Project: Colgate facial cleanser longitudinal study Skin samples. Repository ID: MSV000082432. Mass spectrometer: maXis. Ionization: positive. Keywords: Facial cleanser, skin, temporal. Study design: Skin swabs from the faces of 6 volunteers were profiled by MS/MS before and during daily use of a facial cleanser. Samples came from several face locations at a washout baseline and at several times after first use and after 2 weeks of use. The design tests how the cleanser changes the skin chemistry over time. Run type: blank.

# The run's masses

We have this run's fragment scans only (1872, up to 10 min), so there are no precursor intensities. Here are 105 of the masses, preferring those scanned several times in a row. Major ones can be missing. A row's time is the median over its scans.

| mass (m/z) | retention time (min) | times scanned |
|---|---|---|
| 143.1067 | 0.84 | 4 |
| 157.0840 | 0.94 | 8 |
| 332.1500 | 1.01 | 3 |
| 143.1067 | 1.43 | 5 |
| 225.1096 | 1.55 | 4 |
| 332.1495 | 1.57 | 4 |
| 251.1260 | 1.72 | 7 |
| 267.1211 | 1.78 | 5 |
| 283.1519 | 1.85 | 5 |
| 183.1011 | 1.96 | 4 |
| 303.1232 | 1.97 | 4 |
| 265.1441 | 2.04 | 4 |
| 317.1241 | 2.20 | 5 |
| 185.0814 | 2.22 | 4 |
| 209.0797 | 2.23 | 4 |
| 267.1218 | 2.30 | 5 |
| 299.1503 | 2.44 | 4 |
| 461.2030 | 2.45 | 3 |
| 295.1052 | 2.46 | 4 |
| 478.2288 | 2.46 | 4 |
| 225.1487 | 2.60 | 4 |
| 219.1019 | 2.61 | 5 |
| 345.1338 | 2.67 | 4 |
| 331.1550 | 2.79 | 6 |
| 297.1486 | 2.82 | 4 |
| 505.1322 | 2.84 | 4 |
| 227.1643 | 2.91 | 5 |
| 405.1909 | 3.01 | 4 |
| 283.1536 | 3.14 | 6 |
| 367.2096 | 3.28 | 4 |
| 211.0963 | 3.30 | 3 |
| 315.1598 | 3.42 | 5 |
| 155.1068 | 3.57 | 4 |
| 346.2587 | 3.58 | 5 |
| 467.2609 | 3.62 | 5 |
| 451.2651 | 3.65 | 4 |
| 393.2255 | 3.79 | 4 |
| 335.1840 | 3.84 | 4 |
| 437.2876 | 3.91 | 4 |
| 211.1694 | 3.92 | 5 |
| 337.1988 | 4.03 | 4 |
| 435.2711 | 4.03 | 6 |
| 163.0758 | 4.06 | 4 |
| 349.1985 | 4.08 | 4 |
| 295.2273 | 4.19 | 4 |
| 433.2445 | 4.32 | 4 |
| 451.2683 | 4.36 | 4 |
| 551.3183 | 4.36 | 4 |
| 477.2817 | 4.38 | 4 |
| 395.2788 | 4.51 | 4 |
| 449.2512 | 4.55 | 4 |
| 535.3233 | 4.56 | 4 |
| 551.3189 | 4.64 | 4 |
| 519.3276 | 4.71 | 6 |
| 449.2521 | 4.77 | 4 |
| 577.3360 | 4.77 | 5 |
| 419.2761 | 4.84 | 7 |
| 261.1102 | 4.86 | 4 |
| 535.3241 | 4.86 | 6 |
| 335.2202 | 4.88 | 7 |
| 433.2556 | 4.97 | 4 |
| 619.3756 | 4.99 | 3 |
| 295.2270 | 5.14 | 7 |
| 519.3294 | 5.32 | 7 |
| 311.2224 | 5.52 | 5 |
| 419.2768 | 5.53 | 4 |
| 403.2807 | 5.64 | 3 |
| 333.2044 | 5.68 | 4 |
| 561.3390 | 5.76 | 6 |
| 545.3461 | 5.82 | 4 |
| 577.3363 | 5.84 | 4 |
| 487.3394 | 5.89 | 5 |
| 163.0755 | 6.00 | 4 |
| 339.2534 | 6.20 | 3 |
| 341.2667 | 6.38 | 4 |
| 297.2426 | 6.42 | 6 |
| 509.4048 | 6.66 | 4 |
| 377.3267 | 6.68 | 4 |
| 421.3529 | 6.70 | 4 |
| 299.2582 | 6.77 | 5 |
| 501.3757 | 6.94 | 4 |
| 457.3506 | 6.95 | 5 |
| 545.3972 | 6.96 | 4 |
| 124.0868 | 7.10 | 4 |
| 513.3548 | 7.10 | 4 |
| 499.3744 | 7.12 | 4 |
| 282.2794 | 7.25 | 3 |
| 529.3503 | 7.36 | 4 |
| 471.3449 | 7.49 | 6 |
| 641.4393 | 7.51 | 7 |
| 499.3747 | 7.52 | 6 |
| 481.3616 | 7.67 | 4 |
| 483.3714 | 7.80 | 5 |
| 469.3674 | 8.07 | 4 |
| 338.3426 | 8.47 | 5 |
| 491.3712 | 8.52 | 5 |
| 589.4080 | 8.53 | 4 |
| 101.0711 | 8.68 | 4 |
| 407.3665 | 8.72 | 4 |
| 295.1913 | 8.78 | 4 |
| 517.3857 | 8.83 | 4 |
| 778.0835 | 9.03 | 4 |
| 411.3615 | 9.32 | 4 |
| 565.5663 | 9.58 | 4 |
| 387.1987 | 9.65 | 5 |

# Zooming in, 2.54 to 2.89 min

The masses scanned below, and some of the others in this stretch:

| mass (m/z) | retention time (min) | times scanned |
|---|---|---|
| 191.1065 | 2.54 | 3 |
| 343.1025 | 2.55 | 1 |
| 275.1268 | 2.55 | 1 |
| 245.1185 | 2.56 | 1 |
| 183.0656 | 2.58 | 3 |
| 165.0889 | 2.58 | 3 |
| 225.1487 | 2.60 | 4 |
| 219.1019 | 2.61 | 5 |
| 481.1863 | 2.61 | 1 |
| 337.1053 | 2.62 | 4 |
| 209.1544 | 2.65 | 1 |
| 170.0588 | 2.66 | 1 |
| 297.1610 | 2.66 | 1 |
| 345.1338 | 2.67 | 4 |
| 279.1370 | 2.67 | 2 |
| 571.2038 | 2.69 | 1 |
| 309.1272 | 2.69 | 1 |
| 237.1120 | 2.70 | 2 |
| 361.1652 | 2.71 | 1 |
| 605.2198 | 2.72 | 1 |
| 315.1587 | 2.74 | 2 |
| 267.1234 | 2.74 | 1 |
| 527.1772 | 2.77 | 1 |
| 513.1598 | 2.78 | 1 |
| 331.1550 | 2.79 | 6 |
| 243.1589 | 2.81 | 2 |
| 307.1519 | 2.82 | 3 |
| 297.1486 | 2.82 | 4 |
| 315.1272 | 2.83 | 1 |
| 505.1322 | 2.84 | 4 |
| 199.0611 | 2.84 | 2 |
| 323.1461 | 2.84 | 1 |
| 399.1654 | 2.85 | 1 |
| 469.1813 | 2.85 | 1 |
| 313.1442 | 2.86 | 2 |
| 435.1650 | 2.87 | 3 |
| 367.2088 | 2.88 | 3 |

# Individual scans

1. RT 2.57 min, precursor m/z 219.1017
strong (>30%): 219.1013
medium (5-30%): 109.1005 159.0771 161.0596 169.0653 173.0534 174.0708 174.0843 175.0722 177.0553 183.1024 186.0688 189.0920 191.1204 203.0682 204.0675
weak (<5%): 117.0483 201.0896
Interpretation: Tentative composition C13H15O3+.

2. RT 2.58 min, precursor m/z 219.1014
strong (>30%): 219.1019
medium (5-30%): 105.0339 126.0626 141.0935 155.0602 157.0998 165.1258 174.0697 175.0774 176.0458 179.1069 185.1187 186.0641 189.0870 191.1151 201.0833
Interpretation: Tentative composition C13H15O3+. A better scan would help confirm this.

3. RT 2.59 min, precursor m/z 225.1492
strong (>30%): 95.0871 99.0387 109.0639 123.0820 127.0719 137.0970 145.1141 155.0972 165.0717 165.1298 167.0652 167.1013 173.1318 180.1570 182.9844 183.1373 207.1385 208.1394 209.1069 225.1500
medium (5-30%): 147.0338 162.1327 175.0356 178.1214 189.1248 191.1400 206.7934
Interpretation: Tentative composition C13H21O3+.

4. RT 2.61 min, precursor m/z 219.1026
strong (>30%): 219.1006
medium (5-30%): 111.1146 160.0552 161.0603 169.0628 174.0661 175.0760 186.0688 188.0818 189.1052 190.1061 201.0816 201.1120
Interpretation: Composition C13H15O3+; not identified further. A better scan would help confirm this.

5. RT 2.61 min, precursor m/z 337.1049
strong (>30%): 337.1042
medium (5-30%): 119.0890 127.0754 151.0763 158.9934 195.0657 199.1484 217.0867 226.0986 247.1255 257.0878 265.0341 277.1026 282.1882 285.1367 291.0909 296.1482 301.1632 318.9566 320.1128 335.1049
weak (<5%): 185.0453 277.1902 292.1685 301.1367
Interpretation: Composition C18H18NaO5+; not identified further. Another ion of the same compound would help confirm this.

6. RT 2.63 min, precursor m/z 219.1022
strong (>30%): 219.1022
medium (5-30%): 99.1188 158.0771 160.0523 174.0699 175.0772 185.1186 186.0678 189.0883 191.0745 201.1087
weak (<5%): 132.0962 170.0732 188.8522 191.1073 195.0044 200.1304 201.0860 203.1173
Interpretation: Composition C13H15O3+; not identified further. A better scan would help confirm this.

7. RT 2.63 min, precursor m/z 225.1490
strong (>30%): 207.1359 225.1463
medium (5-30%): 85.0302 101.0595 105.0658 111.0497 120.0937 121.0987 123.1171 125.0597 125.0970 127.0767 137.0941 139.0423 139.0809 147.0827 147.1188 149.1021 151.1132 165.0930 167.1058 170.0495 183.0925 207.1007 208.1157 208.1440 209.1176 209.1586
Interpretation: Tentative composition C13H21O3+.

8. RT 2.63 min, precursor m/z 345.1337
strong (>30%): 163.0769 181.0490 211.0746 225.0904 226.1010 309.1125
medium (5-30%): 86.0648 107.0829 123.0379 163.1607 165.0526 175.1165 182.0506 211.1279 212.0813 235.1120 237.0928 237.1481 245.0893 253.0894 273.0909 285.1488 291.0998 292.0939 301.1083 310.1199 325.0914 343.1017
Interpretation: Fragments: 211.0746 C14H11O2+, 181.0490 C9H9O4+. Tentative composition C19H21O6+. (p = 0.66)

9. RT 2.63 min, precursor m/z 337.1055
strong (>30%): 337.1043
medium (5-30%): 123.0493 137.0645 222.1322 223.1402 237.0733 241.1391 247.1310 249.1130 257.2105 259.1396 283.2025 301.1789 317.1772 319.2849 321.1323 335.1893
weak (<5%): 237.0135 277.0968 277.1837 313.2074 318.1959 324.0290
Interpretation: Tentative composition C18H18NaO5+. Another ion of the same compound would help confirm this.

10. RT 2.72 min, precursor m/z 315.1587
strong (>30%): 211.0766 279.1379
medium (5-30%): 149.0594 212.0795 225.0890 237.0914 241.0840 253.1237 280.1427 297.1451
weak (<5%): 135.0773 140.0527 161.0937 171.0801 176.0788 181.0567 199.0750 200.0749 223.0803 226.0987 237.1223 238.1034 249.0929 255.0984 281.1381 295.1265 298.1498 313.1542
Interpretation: Assigned ions: 279.1379 C19H19O2+, 237.0914 C16H13O2+, 211.0766 C14H11O2+, 149.0594 C9H9O2+. [M+H]+ of C19H22O4; a weak lead is Oc1ccc2cc1Oc1ccc(cc1)CCC(O)CC(O)CC2 or something close to it. (p = 0.51).
Possible structures for C19H22O4 [M+H]+ (probability): Oc1ccc2cc1Oc1ccc(cc1)CCC(O)CC(O)CC2: 0.16 | Oc1ccc2cc1Oc1ccc(cc1)CCCCC(O)C(O)C2 (in silico): 0.04 | Oc1ccc2cc1Oc1ccc(cc1)C(O)CCCC(O)CC2: 0.04 | Oc1ccc2cc1Oc1ccc(cc1)C(O)CC(O)CCCC2: 0.03 | not listed: 0.73

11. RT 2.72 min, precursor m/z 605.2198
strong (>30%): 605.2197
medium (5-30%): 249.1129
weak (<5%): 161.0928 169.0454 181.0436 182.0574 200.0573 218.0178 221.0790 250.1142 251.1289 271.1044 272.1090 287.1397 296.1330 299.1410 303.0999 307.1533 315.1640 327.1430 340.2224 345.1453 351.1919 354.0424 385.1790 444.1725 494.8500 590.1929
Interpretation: [M+Na]+ of C28H38O13; a weak lead is Lyoniresinol 9'-glucoside, COc1cc(C2c3c(cc(OC)c(O)c3OC)CC(CO)C2COC2OC(CO)C(O)C(O)C2O)cc(OC)c1O or something close to it. (p = 0.66)

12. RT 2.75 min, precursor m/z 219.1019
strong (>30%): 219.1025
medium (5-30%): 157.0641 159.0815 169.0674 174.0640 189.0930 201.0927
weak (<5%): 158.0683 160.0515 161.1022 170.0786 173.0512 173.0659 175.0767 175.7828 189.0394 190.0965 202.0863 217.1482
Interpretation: Tentative composition C13H15O3+.

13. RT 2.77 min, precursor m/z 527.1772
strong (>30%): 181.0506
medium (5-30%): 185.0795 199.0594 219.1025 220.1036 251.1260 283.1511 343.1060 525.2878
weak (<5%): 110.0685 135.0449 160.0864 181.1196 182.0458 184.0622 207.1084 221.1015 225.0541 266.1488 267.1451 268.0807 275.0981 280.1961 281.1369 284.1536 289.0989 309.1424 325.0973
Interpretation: Tentative composition C24H31O13+. (p = 0.54).
Possible structures for C24H30O13 [M+H]+ (probability): COc1cc(C(=O)OCC2OC(Oc3cc(OC)c(OC)c(OC)c3)C(O)C(O)C2O)cc(OC)c1O: 0.18 | not listed: 0.82

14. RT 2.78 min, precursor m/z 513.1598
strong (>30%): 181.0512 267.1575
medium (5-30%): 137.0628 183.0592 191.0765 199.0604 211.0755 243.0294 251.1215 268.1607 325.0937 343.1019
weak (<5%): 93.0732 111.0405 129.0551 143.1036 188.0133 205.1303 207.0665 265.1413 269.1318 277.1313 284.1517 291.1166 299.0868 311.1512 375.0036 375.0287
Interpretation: Tentative composition C23H29O13+. A better scan would help confirm this.

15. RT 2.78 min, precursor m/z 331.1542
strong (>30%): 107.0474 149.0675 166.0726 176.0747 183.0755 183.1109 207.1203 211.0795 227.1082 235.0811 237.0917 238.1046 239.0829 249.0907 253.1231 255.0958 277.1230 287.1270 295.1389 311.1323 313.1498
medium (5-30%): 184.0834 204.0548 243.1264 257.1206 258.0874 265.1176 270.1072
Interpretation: Fragments: 287.1270 C17H19O4+, 237.0917 C16H13O2+. C19H23O5+; most likely C19H22O5 as [M+H]+. No structure assigned. Some main peaks are unassigned, so the spectrum may be mixed.

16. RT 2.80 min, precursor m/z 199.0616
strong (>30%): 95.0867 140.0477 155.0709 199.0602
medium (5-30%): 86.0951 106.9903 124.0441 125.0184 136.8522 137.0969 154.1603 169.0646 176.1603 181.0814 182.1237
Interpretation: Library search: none. No formula scored well. Losses from the precursor: CO2 to 155.0709. Small ions: 95.0867 C7H11+.

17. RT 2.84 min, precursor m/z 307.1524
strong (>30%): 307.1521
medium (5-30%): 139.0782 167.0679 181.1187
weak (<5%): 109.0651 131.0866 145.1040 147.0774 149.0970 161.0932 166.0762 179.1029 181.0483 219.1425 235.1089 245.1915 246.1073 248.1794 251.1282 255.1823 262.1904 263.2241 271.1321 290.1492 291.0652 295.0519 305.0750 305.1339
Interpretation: Composition C17H23O5+; not identified further. A better scan would help confirm this.

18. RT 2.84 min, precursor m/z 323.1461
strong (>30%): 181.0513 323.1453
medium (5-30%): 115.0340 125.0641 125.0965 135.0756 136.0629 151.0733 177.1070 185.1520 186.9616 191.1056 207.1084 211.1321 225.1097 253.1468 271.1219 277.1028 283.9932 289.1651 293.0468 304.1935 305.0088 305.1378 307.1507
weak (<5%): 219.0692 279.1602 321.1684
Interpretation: Tentative composition C15H24NaO6+. This spectrum alone may not be enough to confirm it.

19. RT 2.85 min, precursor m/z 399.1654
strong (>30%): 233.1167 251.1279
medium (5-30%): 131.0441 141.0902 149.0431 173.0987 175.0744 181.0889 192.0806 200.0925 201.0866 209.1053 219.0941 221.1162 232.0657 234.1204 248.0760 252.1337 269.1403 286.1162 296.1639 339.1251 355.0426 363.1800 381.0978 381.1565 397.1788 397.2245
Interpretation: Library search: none. Candidate ion formulas, none certain: C18H28N2O6P+, score 0.27.

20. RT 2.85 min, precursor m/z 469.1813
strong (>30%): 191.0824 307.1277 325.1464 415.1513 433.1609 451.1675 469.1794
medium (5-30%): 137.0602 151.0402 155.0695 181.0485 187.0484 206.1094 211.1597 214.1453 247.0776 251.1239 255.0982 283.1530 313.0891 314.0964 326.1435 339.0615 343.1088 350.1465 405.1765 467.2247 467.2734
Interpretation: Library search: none. Candidate ion formulas, none certain: C21H29N2O10+, score 0.45. Losses from the precursor: 2 H2O to 433.1609, 3 H2O to 415.1513, C6H10O5 to 307.1277.

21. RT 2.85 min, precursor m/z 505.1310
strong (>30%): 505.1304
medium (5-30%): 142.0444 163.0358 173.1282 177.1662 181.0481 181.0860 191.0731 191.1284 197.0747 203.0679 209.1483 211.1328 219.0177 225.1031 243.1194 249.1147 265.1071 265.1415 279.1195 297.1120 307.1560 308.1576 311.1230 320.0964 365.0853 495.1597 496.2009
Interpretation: Tentative composition C22H26NaO12+. A better scan would help confirm this.

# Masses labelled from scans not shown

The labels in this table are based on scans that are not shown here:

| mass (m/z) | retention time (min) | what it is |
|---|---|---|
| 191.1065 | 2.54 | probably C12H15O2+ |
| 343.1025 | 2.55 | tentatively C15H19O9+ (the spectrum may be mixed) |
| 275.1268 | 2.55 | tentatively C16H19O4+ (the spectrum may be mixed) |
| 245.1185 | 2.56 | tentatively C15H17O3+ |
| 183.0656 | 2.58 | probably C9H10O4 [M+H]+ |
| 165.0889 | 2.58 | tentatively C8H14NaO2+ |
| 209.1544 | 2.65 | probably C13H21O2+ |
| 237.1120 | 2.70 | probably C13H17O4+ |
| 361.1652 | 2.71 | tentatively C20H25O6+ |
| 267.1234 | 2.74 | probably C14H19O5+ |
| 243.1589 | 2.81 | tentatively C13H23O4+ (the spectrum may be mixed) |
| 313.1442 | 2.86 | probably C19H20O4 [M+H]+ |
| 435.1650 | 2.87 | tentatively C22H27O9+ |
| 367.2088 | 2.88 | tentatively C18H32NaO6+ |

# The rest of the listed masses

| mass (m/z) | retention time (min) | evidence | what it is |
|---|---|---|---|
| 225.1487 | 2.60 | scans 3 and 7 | tentatively C13H21O3+ |
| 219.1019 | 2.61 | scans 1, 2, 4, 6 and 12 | tentatively C13H15O3+ |
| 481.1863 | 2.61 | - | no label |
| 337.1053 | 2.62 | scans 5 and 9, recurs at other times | probably C18H18NaO5+ (perhaps background, or a peak's tail) |
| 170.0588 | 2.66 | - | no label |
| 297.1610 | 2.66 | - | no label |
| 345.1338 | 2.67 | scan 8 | tentatively C19H21O6+ |
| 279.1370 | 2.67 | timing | probably [M+H-2H2O]+ of the molecule that gives 315.1587 (tentatively Oc1ccc2cc1Oc1ccc(cc1)CCC(O)CC(O)CC2 or an isomer) |
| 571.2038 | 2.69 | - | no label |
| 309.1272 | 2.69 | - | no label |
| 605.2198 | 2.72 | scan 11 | tentatively Lyoniresinol 9'-glucoside or an isomer, C28H38O13 [M+Na]+ |
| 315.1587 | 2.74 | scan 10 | tentatively Oc1ccc2cc1Oc1ccc(cc1)CCC(O)CC(O)CC2 or an isomer, C19H22O4 [M+H]+ |
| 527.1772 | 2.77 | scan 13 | tentatively C24H31O13+ |
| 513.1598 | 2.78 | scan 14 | tentatively C23H29O13+ |
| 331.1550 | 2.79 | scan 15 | probably C19H22O5 [M+H]+ (the spectrum may be mixed) |
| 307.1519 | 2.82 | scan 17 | probably C17H23O5+ |
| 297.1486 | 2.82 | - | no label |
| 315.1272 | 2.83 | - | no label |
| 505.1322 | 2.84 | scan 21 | tentatively C22H26NaO12+ |
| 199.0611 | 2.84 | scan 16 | no label |
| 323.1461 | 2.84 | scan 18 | tentatively C15H24NaO6+ |
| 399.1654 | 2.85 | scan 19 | no label |
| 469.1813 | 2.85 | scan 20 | no label |

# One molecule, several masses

- At 2.74 min, 2 masses probably come from one molecule, tentatively Oc1ccc2cc1Oc1ccc(cc1)CCC(O)CC(O)CC2 or an isomer (C19H22O4): 315.1587 [M+H]+ and 279.1370 [M+H-2H2O]+.